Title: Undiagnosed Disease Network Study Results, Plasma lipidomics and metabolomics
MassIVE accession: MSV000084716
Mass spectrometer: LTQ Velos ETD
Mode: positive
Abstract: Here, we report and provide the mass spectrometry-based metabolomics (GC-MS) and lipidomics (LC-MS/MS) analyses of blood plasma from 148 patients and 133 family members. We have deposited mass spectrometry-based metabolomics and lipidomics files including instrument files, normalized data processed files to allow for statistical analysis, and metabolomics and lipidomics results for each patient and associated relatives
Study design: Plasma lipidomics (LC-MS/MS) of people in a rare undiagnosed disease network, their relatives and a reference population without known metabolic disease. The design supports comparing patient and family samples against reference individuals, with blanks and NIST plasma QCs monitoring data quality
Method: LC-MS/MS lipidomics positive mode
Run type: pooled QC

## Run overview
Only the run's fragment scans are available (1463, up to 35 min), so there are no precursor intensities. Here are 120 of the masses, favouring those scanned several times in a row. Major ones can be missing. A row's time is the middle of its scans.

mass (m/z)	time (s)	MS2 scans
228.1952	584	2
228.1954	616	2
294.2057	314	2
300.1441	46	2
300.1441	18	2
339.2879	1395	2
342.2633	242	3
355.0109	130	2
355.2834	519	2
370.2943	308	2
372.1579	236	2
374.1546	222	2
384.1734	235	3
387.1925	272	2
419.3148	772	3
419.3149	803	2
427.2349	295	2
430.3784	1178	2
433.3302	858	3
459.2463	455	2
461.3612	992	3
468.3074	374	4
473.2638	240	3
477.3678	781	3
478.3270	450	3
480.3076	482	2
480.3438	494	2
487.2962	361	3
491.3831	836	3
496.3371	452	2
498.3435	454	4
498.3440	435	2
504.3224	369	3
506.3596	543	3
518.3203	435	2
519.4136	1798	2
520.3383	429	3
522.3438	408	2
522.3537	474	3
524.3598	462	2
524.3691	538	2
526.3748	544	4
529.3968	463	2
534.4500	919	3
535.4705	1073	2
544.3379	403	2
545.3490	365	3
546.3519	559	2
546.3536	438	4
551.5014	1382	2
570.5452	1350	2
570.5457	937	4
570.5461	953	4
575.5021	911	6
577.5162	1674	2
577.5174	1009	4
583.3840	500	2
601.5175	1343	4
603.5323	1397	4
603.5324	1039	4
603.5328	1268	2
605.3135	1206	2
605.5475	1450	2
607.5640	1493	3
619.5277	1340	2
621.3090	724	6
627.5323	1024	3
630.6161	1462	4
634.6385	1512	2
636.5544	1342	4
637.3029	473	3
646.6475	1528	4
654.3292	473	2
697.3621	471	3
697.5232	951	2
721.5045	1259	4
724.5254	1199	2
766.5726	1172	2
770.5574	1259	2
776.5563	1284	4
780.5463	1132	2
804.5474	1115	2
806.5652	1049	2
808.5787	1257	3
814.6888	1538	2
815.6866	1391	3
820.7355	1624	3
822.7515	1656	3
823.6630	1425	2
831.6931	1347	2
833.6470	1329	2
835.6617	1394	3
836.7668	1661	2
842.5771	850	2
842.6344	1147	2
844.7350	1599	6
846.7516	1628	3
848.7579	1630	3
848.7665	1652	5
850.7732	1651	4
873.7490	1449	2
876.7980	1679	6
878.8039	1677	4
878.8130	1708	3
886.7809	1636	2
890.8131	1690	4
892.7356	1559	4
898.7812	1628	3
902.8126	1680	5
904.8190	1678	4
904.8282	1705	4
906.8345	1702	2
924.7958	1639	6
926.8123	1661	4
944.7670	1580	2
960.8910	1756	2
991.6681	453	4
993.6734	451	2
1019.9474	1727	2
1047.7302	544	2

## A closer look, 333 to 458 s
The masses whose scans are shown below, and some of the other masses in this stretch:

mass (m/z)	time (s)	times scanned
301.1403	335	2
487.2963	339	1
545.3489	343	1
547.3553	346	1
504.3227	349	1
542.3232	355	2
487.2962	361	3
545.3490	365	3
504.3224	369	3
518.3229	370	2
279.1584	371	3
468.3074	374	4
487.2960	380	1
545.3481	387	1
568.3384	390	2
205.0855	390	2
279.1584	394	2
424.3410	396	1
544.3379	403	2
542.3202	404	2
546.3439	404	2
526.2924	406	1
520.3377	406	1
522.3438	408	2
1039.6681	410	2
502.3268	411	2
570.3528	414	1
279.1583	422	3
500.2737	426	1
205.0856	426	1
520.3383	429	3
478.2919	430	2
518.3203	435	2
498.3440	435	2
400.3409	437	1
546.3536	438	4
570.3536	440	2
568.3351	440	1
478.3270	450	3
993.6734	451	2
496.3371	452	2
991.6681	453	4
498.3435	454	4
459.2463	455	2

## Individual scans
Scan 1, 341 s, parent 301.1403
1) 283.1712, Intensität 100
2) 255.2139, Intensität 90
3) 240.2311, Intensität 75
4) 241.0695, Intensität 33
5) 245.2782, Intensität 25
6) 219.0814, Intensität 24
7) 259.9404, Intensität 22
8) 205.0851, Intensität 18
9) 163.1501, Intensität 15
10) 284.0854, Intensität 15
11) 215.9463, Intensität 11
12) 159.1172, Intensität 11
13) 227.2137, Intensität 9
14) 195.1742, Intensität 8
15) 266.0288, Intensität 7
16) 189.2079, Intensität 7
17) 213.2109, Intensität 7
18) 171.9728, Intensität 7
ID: Composition C16H22NaO4+; not identified further. This ion alone may not settle the call. Some main peaks are unassigned, so the spectrum may be mixed.

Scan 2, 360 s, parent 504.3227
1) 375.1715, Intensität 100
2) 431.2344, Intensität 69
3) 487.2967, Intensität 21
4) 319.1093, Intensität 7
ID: Tentative composition C29H47NO4P+.
Annotated peaks: 319.1093 C17H20O4P+; 375.1715 C21H28O4P+; 431.2344 C25H36O4P+ loss of C4H11N; 487.2967 C29H44O4P+ loss of NH3
Possible structures for C29H43O4P [M+NH4]+ (probability): CC(C)(C)c1cc2c(c(C(C)(C)C)c1)OP(=O)(O)Oc1c(cc(C(C)(C)C)cc1C(C)(C)C)C2 (47%); something else (53%)

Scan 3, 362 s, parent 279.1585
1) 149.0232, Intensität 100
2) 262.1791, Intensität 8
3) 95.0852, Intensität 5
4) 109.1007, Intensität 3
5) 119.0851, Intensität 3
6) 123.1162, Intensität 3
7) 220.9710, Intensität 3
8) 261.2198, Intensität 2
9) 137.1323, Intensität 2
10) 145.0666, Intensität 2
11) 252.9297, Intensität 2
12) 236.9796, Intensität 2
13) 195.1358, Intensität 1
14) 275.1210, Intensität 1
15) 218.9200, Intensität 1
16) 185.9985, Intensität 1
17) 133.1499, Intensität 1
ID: [M+H]+ of C16H22O4; a weak lead is Dibutyl phthalate, CCCCOC(=O)c1ccccc1C(=O)OCCCC or something close to it.
Annotated peaks: 95.0852 C7H11+; 149.0232 C8H5O3+

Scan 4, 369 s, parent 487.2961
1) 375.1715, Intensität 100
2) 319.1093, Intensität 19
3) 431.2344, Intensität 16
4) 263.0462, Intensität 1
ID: [M+H]+ of C29H43O4P; best candidate, uncertain: CC(C)(C)c1cc2c(c(C(C)(C)C)c1)OP(=O)(O)Oc1c(cc(C(C)(C)C)cc1C(C)(C)C)C2.
Annotated peaks: 319.1093 C17H20O4P+; 375.1715 C21H28O4P+; 431.2344 C25H36O4P+ loss of C4H8
Possible structures for C29H43O4P [M+H]+ (probability): CC(C)(C)c1cc2c(c(C(C)(C)C)c1)OP(=O)(O)Oc1c(cc(C(C)(C)C)cc1C(C)(C)C)C2 (54%); CC(C)(C)c1ccc2c(C(C)(C)C)c1Cc1c(C(C)(C)C)ccc(c1C(C)(C)C)OP(=O)(O)O2 (4%); COP1(=O)Oc2c(cc(C(C)(C)C)cc2C(C)(C)C)-c2cc(C(C)(C)C)cc(C(C)(C)C)c2O1 (4%); CC(C)(C)c1cc2c(c(C(C)(C)C)c1)Cc1c(cc(C(C)(C)C)cc1C(C)(C)C)OP(=O)(O)O2 (4%); something else (34%)

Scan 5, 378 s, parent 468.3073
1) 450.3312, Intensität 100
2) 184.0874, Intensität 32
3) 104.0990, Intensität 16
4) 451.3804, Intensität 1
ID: Tentative composition C22H47NO7P+. Some main peaks are unassigned, so the spectrum may be mixed.

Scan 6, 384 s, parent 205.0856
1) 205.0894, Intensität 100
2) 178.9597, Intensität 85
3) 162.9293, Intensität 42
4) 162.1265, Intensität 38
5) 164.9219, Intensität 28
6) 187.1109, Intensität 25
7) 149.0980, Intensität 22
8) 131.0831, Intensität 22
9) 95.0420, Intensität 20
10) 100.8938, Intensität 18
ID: Reads as inorganic or metal-containing ion.

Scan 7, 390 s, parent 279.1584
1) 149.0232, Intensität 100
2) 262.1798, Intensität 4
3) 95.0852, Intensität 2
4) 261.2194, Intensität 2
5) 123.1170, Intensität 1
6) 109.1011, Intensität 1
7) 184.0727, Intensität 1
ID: [M+H]+ of C16H22O4; a weak lead is Dibutyl phthalate, CCCCOC(=O)c1ccccc1C(=O)OCCCC or something close to it. Likely class: Benzene and substituted derivatives.
Annotated peaks: 149.0232 C8H5O3+

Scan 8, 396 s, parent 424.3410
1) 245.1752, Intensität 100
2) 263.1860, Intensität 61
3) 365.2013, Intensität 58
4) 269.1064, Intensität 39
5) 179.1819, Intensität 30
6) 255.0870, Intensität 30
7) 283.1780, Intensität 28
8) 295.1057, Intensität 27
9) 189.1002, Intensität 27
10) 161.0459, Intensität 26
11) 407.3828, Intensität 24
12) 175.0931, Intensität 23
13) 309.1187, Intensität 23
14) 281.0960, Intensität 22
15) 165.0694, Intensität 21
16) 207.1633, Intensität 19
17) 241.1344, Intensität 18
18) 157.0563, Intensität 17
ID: Tentative composition C25H46NO4+.

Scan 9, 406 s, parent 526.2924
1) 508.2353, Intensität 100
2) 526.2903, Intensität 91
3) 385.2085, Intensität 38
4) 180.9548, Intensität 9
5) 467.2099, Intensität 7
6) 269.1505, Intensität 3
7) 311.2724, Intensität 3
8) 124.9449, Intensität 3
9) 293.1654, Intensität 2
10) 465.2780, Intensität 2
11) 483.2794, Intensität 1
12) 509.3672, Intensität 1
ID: Tentative composition C30H36N7O2+. A better scan would help confirm this. Some main peaks are unassigned, so the spectrum may be mixed.

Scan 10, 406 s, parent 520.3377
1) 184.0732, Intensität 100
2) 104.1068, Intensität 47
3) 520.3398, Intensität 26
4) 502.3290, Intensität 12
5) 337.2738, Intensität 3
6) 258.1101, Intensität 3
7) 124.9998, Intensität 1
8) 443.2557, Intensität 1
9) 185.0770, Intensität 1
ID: Lipid: LPC 18:2 (C26H50NO7P, [M+H]+).
Annotated peaks: 104.1068 C5H14NO+; 184.0732 C5H15NO4P+; 502.3290 C26H49NO6P+ loss of H2O; 520.3398 C26H51NO7P+ precursor

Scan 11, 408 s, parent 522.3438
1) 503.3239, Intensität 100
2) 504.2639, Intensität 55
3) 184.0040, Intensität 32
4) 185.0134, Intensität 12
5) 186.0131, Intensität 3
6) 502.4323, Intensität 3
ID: Composition C26H51NO7P+; not identified further. What was isolated is the M+2 isotope of that ion.

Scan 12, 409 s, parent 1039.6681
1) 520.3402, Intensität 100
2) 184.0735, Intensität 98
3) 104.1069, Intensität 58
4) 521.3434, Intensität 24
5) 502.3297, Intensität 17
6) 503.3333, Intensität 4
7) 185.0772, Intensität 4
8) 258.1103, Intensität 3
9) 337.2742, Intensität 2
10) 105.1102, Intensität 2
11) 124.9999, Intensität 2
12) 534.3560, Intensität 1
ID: Appears at about the same time as scan 10, and the two masses fit one molecule, C26H50NO7P, as [M+H]+ there and [2M+H]+ here. That would make the ion C52H101N2O14P2+.
Annotated peaks: 104.1069 C5H14NO+; 184.0735 C5H15NO4P+

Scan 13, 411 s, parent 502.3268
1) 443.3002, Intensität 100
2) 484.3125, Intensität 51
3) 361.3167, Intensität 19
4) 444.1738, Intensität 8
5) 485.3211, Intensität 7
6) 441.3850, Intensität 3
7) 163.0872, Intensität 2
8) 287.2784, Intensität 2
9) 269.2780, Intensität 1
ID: Tentative composition C26H49NO6P+. A better scan would help confirm this.

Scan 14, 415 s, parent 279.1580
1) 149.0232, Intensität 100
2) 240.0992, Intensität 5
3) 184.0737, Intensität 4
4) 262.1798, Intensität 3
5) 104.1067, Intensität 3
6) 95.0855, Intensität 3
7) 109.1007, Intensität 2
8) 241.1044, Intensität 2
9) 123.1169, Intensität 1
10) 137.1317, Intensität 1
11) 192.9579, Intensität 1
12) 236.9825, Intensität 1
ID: [M+H]+ of C16H22O4; a weak lead is Dibutyl phthalate, CCCCOC(=O)c1ccccc1C(=O)OCCCC or something close to it. Likely class: Benzene and substituted derivatives.
Annotated peaks: 149.0232 C8H5O3+

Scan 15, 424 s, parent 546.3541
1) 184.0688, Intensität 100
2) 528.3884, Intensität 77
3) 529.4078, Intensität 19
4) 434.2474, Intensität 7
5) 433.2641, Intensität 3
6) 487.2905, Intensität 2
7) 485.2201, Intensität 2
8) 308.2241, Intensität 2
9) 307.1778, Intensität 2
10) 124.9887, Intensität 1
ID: Composition C28H53NO7P+; not identified further. A better scan would help confirm this.

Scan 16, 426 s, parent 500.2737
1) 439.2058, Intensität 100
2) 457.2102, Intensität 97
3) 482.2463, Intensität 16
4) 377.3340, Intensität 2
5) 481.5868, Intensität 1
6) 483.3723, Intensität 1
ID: Tentative composition C23H44NNaO7P+. A better scan would help confirm this. Some main peaks are unassigned, so the spectrum may be mixed.

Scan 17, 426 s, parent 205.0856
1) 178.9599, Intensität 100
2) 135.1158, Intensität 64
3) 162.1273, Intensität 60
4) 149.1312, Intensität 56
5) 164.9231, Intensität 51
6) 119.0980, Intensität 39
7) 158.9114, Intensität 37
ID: Tentative composition C12H13O3+. A better scan would help confirm this.

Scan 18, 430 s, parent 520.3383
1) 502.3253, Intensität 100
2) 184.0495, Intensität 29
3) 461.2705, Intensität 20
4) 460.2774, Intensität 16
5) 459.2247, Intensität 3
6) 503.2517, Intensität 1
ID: Composition C26H51NO7P+; not identified further. A better scan would help confirm this.

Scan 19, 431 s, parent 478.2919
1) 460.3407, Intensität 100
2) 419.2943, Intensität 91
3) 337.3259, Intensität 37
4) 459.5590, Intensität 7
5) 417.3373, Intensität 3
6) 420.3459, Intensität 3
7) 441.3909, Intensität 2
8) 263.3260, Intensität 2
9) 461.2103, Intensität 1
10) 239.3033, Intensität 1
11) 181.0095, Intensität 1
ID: Composition C23H45NO7P+; not identified further. A better scan would help confirm this.

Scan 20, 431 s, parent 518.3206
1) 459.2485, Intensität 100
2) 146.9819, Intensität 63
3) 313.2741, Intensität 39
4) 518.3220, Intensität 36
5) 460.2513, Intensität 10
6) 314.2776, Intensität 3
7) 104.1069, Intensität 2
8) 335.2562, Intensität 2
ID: Tentatively the lipid LPC 16:0 (C24H50NO7P, [M+Na]+).
Annotated peaks: 146.9819 C2H5NaO4P+; 313.2741 C19H37O3+; 459.2485 C21H41NaO7P+ loss of C3H9N; 518.3220 C24H50NNaO7P+ precursor

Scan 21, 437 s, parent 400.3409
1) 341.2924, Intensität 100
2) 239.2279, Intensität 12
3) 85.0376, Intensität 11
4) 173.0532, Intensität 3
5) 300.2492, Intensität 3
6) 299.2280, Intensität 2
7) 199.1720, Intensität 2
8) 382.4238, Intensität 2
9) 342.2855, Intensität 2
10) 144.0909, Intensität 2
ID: Tentative composition C23H46NO4+.

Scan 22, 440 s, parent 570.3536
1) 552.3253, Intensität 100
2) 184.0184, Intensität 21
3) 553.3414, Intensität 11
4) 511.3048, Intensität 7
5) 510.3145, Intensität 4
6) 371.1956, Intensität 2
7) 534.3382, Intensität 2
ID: Tentative composition C30H53NO7P+.

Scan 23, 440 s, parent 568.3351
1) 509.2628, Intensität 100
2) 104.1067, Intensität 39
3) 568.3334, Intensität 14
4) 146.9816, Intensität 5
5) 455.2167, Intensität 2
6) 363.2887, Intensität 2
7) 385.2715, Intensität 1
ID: C28H52NNaO7P+; most likely C28H52NO7P as [M+Na]+. No structure assigned. Likely class: Glycerophospholipids.
Annotated peaks: 104.1067 C5H14NO+; 146.9816 C2H5NaO4P+; 509.2628 C25H43NaO7P+ loss of C3H9N; 568.3334 C28H52NNaO7P+ precursor

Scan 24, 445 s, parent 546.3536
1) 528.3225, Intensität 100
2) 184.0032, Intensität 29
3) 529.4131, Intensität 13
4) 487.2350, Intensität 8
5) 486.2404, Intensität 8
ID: Comes out with scan 23, and together they fit one molecule, C28H52NO7P, as [M+Na]+ there and [M+H]+ here. That would make the ion C28H53NO7P+.
Annotated peaks: 528.3225 C28H49O7P+•

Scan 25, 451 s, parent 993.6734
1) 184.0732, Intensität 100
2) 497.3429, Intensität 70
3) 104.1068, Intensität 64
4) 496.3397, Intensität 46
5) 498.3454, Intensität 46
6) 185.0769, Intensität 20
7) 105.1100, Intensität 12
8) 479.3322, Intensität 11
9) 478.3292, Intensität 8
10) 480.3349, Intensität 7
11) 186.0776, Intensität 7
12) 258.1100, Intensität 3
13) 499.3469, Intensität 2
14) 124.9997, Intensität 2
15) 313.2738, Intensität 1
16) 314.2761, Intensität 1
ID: Tentative composition C48H101N2O14P2+. What was isolated is the M+2 isotope of that ion.

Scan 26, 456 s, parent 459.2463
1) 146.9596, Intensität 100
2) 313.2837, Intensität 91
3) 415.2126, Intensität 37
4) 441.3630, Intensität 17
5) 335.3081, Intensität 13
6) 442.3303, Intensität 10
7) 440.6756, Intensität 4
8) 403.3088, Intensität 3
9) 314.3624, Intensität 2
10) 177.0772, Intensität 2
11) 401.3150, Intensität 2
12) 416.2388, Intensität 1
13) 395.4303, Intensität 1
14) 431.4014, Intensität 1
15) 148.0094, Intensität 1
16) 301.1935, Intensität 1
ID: Tentative composition C21H41NaO7P+. A better scan would help confirm this.

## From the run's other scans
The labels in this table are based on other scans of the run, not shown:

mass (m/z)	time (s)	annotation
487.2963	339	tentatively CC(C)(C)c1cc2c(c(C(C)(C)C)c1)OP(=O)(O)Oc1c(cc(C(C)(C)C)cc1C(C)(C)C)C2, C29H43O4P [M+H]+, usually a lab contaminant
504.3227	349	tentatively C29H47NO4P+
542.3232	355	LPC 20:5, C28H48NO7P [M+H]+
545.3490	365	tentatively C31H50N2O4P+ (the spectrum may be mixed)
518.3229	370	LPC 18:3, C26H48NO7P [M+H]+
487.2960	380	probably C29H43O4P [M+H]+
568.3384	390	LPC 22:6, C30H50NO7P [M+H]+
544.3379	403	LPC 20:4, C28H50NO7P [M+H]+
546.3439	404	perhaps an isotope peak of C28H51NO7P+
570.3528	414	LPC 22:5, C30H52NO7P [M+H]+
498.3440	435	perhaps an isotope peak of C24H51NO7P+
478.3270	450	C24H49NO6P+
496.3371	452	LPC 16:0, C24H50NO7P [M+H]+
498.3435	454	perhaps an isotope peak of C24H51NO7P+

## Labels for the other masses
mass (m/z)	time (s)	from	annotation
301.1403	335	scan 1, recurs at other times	probably C16H22NaO4+ (the spectrum may be mixed) (perhaps background, or a peak's tail)
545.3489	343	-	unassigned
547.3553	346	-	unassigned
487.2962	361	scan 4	tentatively CC(C)(C)c1cc2c(c(C(C)(C)C)c1)OP(=O)(O)Oc1c(cc(C(C)(C)C)cc1C(C)(C)C)C2, C29H43O4P [M+H]+, usually a lab contaminant
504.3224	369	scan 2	tentatively C29H47NO4P+
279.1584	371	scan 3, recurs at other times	tentatively Dibutyl phthalate or an isomer, C16H22O4 [M+H]+, usually a lab contaminant (perhaps background, or a peak's tail)
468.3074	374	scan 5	tentatively C22H47NO7P+ (the spectrum may be mixed)
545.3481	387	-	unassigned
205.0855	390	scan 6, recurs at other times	probably an inorganic or metal-containing ion (perhaps background, or a peak's tail)
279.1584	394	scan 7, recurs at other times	tentatively Dibutyl phthalate or an isomer, C16H22O4 [M+H]+, usually a lab contaminant (perhaps background, or a peak's tail)
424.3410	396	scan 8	tentatively C25H46NO4+
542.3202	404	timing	probably [M+Na]+ of the molecule that gives 520.3377 (LPC 18:2)
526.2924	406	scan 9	tentatively C30H36N7O2+ (the spectrum may be mixed)
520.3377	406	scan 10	LPC 18:2, C26H50NO7P [M+H]+
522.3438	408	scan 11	perhaps an isotope peak of C26H51NO7P+
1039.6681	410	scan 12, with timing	probably [2M+H]+ of the molecule that gives 520.3377 (LPC 18:2)
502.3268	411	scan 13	tentatively C26H49NO6P+
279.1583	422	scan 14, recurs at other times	tentatively Dibutyl phthalate or an isomer, C16H22O4 [M+H]+, usually a lab contaminant (perhaps background, or a peak's tail)
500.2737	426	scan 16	tentatively C23H44NNaO7P+ (the spectrum may be mixed)
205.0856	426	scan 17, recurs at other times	tentatively C12H13O3+ (perhaps background, or a peak's tail)
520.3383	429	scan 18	probably C26H51NO7P+
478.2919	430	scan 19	probably C23H45NO7P+
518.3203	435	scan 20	tentatively LPC 16:0, C24H50NO7P [M+Na]+
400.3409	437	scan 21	tentatively C23H46NO4+
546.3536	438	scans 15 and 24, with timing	probably [M+H]+ of the molecule that gives 568.3351 (C28H52NO7P)
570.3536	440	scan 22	tentatively C30H53NO7P+
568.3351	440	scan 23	probably C28H52NO7P [M+Na]+
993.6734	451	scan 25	perhaps an isotope peak of C48H101N2O14P2+
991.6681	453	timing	probably [2M+H]+ of the molecule that gives 496.3371 (LPC 16:0)
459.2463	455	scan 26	tentatively C21H41NaO7P+

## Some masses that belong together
- At 406 s, 3 masses probably come from one molecule, LPC 18:2 (C26H50NO7P): 520.3377 [M+H]+, 542.3202 [M+Na]+ and 1039.6681 [2M+H]+.
- At 440 s, 2 masses probably come from one molecule, C28H52NO7P: 568.3351 [M+Na]+ and 546.3536 [M+H]+.
- At 452 s, 2 masses probably come from one molecule, LPC 16:0 (C24H50NO7P): 496.3371 [M+H]+ and 991.6681 [2M+H]+.